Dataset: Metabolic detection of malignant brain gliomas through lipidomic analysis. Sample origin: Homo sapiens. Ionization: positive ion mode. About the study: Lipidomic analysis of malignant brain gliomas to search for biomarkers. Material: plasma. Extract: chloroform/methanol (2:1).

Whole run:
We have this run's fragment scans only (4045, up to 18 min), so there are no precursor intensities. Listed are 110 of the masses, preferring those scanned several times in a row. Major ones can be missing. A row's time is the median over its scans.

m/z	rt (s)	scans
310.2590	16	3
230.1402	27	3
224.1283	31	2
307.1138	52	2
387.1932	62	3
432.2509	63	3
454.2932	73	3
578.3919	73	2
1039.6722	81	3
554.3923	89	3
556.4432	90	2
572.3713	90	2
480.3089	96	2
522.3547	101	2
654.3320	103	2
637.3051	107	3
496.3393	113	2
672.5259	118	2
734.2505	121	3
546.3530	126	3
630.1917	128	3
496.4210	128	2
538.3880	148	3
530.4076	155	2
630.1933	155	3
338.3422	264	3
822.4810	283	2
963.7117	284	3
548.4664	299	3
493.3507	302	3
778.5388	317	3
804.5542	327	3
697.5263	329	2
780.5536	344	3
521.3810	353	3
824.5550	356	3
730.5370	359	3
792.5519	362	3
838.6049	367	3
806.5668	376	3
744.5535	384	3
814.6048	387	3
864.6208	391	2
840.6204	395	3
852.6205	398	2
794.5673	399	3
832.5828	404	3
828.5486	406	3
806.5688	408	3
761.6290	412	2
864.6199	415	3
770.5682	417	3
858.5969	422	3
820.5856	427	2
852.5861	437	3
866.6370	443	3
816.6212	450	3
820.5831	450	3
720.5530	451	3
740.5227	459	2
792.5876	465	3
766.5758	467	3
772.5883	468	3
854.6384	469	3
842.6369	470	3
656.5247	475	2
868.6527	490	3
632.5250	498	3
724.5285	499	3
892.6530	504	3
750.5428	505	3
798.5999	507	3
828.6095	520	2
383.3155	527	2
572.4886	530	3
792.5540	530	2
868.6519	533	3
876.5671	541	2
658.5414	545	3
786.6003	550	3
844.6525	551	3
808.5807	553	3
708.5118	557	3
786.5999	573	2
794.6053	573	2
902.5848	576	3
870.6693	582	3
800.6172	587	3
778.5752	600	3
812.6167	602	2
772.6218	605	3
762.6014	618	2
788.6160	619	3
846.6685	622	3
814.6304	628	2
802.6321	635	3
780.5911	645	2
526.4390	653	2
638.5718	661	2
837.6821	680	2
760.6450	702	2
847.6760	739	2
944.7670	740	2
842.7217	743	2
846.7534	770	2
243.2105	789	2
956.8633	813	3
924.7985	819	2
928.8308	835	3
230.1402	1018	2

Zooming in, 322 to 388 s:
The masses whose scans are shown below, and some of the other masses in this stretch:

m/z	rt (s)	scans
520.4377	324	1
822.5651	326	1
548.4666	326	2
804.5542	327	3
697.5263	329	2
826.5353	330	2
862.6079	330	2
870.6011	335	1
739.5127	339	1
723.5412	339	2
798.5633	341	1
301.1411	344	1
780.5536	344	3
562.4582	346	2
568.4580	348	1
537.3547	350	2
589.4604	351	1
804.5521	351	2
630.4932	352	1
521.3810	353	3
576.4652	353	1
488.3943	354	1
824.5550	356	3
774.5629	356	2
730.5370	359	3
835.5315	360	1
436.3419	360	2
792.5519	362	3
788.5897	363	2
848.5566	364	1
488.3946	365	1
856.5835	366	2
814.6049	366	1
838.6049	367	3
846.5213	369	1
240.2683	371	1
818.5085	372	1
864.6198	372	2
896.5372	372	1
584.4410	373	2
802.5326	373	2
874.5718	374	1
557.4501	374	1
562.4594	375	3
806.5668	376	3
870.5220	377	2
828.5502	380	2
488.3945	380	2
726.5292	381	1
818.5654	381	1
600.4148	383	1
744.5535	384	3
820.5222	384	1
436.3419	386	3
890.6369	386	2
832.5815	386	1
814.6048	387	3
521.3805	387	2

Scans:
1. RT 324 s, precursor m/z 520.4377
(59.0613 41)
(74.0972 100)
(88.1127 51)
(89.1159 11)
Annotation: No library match. No confident formula. Fragments with one fitting formula: 88.1127 C5H14N+, 74.0972 C4H12N+, 59.0613 C2H7N2+.

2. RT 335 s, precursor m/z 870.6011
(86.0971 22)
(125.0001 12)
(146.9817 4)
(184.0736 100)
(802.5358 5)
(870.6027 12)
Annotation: Ion formula probably C51H85NO8P+.
Peaks:
- 870.6027 C51H85NO8P+ (precursor)
- 184.0736 C5H15NO4P+
- 125.0001 C2H6O4P+
- 86.0971 C5H12N+

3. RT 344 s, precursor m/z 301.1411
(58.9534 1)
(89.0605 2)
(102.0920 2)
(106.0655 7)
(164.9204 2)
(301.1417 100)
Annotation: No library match. No confident formula. Fragments with one fitting formula: 106.0655 C7H8N+, 89.0605 C4H9O2+.

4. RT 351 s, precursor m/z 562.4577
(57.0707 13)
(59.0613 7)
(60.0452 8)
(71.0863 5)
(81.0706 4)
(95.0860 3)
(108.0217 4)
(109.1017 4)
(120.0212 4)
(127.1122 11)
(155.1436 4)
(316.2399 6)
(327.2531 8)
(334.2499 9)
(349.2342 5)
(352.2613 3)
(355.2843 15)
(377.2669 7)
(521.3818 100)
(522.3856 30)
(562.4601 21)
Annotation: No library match. No confident formula. Fragments with one fitting formula: 60.0452 C2H6NO+, 59.0613 C2H7N2+, 57.0707 C4H9+.

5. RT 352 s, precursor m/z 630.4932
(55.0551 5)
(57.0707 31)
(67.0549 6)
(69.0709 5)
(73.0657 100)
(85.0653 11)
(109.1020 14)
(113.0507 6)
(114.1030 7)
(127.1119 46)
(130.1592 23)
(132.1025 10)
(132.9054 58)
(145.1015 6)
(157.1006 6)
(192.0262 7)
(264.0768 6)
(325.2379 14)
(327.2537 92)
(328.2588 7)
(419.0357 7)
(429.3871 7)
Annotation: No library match. No confident formula. Fragments with one fitting formula: 145.1015 C11H13+, 130.1592 C8H20N+, 109.1020 C8H13+, 73.0657 C4H9O+, 67.0549 C5H7+, 57.0707 C4H9+, 55.0551 C4H7+.

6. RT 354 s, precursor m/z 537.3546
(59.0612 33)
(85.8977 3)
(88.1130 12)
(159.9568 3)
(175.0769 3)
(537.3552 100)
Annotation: Ion formula probably C29H54KO6+. Another ion of the same compound would help confirm this.

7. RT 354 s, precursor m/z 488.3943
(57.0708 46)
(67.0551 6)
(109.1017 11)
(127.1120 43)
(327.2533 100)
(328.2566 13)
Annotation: Ion formula probably C27H54NO6+.
Peaks:
- 327.2533 C19H35O4+ (loss of C8H19NO2)
- 127.1120 C8H15O+
- 109.1017 C8H13+
- 67.0551 C5H7+
- 57.0708 C4H9+

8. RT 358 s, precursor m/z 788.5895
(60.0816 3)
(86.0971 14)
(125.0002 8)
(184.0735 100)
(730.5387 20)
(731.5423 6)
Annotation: Ion formula probably C42H83N3O8P+.
Peaks:
- 730.5387 C40H77NO8P+ (loss of C2H6N2)
- 125.0002 C2H6O4P+
- 86.0971 C5H12N+

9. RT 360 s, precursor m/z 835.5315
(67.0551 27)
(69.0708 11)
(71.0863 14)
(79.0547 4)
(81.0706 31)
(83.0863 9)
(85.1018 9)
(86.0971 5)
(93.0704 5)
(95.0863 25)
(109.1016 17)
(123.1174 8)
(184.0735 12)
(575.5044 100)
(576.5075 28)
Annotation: Ion C43H80O13P+, likely [M+H]+ of C43H79O13P; structure open.
Peaks:
- 575.5044 C37H67O4+
- 123.1174 C9H15+
- 109.1016 C8H13+
- 95.0863 C7H11+
- 93.0704 C7H9+
- 85.1018 C6H13+
- 83.0863 C6H11+
- 81.0706 C6H9+
- 71.0863 C5H11+
- 69.0708 C5H9+
- 67.0551 C5H7+

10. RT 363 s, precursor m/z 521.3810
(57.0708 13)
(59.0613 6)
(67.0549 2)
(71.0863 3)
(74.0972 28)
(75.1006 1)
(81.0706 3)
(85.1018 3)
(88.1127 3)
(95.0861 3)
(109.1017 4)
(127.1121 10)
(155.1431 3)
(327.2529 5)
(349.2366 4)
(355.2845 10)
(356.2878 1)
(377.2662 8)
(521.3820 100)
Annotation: Ion formula C29H54NaO6+; adduct and structure open. Likely class: Glycerolipids.
Peaks:
- 521.3820 C29H54NaO6+ (precursor)
- 377.2662 C21H38NaO4+ (loss of C8H16O2)
- 349.2366 C19H34NaO4+ (loss of C10H20O2)
- 155.1431 C10H19O+
- 127.1121 C8H15O+
- 109.1017 C8H13+
- 95.0861 C7H11+
- 85.1018 C6H13+
- 81.0706 C6H9+
- 71.0863 C5H11+
- 67.0549 C5H7+
- 57.0708 C4H9+

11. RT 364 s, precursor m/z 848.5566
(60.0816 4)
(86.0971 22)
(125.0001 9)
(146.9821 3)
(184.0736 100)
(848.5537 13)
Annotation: Tentatively the lipid PC 38:4 (C46H84NO8P, [M+K]+). Another ion of the same compound would help confirm this.
Peaks:
- 848.5537 C46H84KNO8P+ (precursor)
- 86.0971 C5H12N+

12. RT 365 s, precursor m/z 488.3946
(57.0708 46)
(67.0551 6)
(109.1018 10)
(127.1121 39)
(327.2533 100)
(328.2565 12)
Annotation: Ion formula probably C27H54NO6+.
Peaks:
- 327.2533 C19H35O4+ (loss of C8H19NO2)
- 127.1121 C8H15O+
- 109.1018 C8H13+
- 67.0551 C5H7+
- 57.0708 C4H9+

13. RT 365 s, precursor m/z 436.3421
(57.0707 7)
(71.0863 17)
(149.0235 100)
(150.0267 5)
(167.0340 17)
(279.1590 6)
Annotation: Ion C26H46NO4+, likely [M+NH4]+ of C26H42O4; structure open.
Ranked candidates for C26H42O4 [M+NH4]+:
- Dinonyl phthalate, CCCCCCCCCOC(=O)c1ccccc1C(=O)OCCCCCCCCC 11%
- Octyl decyl phthalate, CCCCCCCCCCOC(=O)c1ccccc1C(=O)OCCCCCCCC 5%
- 1-O-heptyl 2-O-undecyl benzene-1,2-dicarboxylate, CCCCCCCCCCCOC(=O)c1ccccc1C(=O)OCCCCCCC 4%
- bis(2-ethylheptyl) benzene-1,2-dicarboxylate, CCCCCC(CC)COC(=O)c1ccccc1C(=O)OCC(CC)CCCCC 3%
- something else 77%
Peaks:
- 279.1590 C16H23O4+ (loss of C10H23N)
- 167.0340 C8H7O4+
- 149.0235 C8H5O3+
- 71.0863 C5H11+
- 57.0707 C4H9+

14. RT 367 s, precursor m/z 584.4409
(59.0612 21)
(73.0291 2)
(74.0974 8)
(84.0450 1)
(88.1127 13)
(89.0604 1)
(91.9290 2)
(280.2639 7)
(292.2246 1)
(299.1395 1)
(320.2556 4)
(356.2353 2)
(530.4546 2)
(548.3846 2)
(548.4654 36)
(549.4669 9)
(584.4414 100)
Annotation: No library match. No confident formula. Precursor loses HCl to 548.4654. Fragments with one fitting formula: 88.1127 C5H14N+, 74.0974 C4H12N+, 59.0612 C2H7N2+.

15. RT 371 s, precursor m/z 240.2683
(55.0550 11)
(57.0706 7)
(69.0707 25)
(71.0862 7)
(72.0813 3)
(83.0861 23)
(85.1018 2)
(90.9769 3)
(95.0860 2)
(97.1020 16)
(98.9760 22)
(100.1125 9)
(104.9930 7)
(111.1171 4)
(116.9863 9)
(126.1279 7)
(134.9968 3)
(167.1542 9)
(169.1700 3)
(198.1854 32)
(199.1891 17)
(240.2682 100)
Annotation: Ion C16H34N+, likely [M+H]+ of C16H33N; structure open.
Ranked candidates for C16H33N [M+H]+:
- 2-decyl-6-methylpiperidine, CCCCCCCCCCC1CCCC(C)N1 14%
- N-methylpentadec-14-en-1-amine, C=CCCCCCCCCCCCCCNC 4%
- 2-undecylpiperidine, CCCCCCCCCCCC1CCCCN1 3%
- something else 79%
Peaks:
- 240.2682 C16H34N+ (precursor)
- 126.1279 C8H16N+ (loss of C8H18)
- 111.1171 C8H15+ (loss of C8H19N)
- 100.1125 C6H14N+ (loss of C10H20)
- 97.1020 C7H13+ (loss of C9H21N)
- 95.0860 C7H11+
- 85.1018 C6H13+ (loss of C10H21N)
- 83.0861 C6H11+ (loss of C10H23N)
- 72.0813 C4H10N+ (loss of C12H24)
- 71.0862 C5H11+ (loss of C11H23N)
- 69.0707 C5H9+ (loss of C11H25N)
- 57.0706 C4H9+ (loss of C12H25N)
- 55.0550 C4H7+ (loss of C12H27N)

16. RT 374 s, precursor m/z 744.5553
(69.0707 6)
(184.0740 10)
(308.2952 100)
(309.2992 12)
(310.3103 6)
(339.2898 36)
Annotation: Ion C41H79NO8P+, likely [M+H]+ of C41H78NO8P; structure open.
Peaks:
- 339.2898 C21H39O3+
- 310.3103 C20H40NO+
- 308.2952 C20H38NO+
- 184.0740 C5H15NO4P+
- 69.0707 C5H9+

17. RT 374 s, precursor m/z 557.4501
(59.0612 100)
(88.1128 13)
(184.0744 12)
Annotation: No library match. Tentative formulas, best first: C31H61N2O6+, score 0.09. Fragments with one fitting formula: 88.1128 C5H14N+, 59.0612 C2H7N2+.

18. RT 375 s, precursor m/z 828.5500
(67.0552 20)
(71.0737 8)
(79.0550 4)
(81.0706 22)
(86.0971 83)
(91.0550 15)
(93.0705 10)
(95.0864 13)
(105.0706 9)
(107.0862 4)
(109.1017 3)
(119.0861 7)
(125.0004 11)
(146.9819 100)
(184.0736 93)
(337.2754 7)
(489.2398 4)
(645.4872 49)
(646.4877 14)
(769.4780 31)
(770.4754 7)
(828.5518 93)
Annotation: Ion formula probably C46H80NNaO8P+.
Peaks:
- 828.5518 C46H80NNaO8P+ (precursor)
- 770.4754 C42H70NNaO8P+ (loss of C4H10)
- 769.4780 C43H71NaO8P+ (loss of C3H9N)
- 337.2754 C21H37O3+
- 146.9819 C2H5NaO4P+
- 119.0861 C9H11+
- 105.0706 C8H9+
- 95.0864 C7H11+
- 93.0705 C7H9+
- 91.0550 C7H7+
- 86.0971 C5H12N+
- 81.0706 C6H9+
- 67.0552 C5H7+

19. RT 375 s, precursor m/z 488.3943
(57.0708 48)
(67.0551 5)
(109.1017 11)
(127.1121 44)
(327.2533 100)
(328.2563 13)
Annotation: Ion formula probably C27H54NO6+.
Peaks:
- 327.2533 C19H35O4+ (loss of C8H19NO2)
- 127.1121 C8H15O+
- 109.1017 C8H13+
- 67.0551 C5H7+
- 57.0708 C4H9+

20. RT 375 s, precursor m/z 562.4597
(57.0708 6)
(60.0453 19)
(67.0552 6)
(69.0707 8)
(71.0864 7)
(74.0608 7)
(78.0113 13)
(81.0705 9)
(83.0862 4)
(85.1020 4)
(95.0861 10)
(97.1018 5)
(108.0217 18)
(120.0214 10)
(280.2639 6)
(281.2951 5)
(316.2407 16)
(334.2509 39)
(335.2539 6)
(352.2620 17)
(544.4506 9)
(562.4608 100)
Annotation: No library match. Tentative formulas, best first: C31H65NO5P+, score 0.41. Precursor loses H2O to 544.4506. Fragments with one fitting formula: 97.1018 C7H13+, 95.0861 C7H11+, 85.1020 C6H13+, 83.0862 C6H11+, 81.0705 C6H9+, 74.0608 C3H8NO+, 71.0864 C5H11+, 69.0707 C5H9+, 67.0552 C5H7+, 60.0453 C2H6NO+, 57.0708 C4H9+.

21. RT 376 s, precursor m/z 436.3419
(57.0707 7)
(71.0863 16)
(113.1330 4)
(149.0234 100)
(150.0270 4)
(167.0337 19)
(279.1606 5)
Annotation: Ion C26H46NO4+, likely [M+NH4]+ of C26H42O4; structure open.
Ranked candidates for C26H42O4 [M+NH4]+:
- Dinonyl phthalate, CCCCCCCCCOC(=O)c1ccccc1C(=O)OCCCCCCCCC 11%
- Octyl decyl phthalate, CCCCCCCCCCOC(=O)c1ccccc1C(=O)OCCCCCCCC 5%
- 1-O-heptyl 2-O-undecyl benzene-1,2-dicarboxylate, CCCCCCCCCCCOC(=O)c1ccccc1C(=O)OCCCCCCC 4%
- bis(2-ethylheptyl) benzene-1,2-dicarboxylate, CCCCCC(CC)COC(=O)c1ccccc1C(=O)OCC(CC)CCCCC 3%
- something else 77%
Peaks:
- 279.1606 C16H23O4+ (loss of C10H23N)
- 167.0337 C8H7O4+
- 149.0234 C8H5O3+
- 113.1330 C8H17+
- 71.0863 C5H11+
- 57.0707 C4H9+

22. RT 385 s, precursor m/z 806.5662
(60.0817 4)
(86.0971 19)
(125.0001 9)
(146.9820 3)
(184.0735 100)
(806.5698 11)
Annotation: [M+H]+ of PC 38:6, C46H80NO8P.
Peaks:
- 806.5698 C46H81NO8P+ (precursor)
- 184.0735 C5H15NO4P+
- 125.0001 C2H6O4P+
- 86.0971 C5H12N+

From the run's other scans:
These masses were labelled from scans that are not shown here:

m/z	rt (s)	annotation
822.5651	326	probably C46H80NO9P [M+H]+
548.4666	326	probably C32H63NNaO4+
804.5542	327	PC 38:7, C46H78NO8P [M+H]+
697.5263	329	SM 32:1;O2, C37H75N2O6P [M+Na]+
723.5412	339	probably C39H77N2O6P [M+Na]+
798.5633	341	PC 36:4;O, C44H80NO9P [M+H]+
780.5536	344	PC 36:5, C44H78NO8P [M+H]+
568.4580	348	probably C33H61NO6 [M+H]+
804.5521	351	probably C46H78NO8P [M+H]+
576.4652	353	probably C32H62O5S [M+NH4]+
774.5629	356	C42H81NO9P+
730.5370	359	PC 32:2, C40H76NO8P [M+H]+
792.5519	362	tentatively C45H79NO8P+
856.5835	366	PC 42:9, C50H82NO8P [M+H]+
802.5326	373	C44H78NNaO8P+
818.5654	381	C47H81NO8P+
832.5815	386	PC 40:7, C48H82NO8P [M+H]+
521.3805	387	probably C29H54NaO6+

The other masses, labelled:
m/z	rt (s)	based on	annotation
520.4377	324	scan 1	unknown
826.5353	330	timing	probably [M+Na]+ of the molecule that gives 804.5542 (PC 38:7)
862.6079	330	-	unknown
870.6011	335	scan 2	tentatively C51H85NO8P+
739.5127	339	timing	probably [M+K]+ of the molecule that gives 723.5412 (C39H77N2O6P)
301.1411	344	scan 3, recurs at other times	unknown (perhaps background, or a peak's tail)
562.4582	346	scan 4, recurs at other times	unknown (perhaps background, or a peak's tail)
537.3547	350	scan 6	tentatively C29H54KO6+
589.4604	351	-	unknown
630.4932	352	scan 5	unknown
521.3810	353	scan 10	C29H54NaO6+
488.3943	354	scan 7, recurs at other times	tentatively C27H54NO6+ (perhaps background, or a peak's tail)
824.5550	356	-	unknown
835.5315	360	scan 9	probably C43H79O13P [M+H]+
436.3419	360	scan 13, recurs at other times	probably C26H42O4 [M+NH4]+ (perhaps background, or a peak's tail)
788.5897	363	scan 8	tentatively C42H83N3O8P+
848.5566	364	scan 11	tentatively PC 38:4, C46H84NO8P [M+K]+
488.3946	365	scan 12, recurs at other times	tentatively C27H54NO6+ (perhaps background, or a peak's tail)
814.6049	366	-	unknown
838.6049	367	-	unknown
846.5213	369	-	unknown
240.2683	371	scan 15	probably C16H33N [M+H]+
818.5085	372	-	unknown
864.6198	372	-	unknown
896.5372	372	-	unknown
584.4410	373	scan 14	unknown
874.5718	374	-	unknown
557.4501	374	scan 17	unknown
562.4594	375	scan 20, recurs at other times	unknown (perhaps background, or a peak's tail)
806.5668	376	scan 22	PC 38:6, C46H80NO8P [M+H]+
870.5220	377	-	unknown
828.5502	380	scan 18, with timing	probably [M+Na]+ of the molecule that gives 806.5668 (PC 38:6)
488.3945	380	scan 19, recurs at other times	tentatively C27H54NO6+ (perhaps background, or a peak's tail)
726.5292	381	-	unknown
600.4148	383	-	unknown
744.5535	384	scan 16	probably C41H78NO8P [M+H]+
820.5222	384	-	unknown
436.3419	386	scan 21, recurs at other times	probably C26H42O4 [M+NH4]+ (perhaps background, or a peak's tail)
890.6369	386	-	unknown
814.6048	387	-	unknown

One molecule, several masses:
- At 327 s, 2 masses probably come from one molecule, PC 38:7 (C46H78NO8P): 804.5542 [M+H]+ and 826.5353 [M+Na]+.
- At 339 s, 2 masses probably come from one molecule, C39H77N2O6P: 723.5412 [M+Na]+ and 739.5127 [M+K]+.
- At 376 s, 2 masses probably come from one molecule, PC 38:6 (C46H80NO8P): 806.5668 [M+H]+ and 828.5502 [M+Na]+.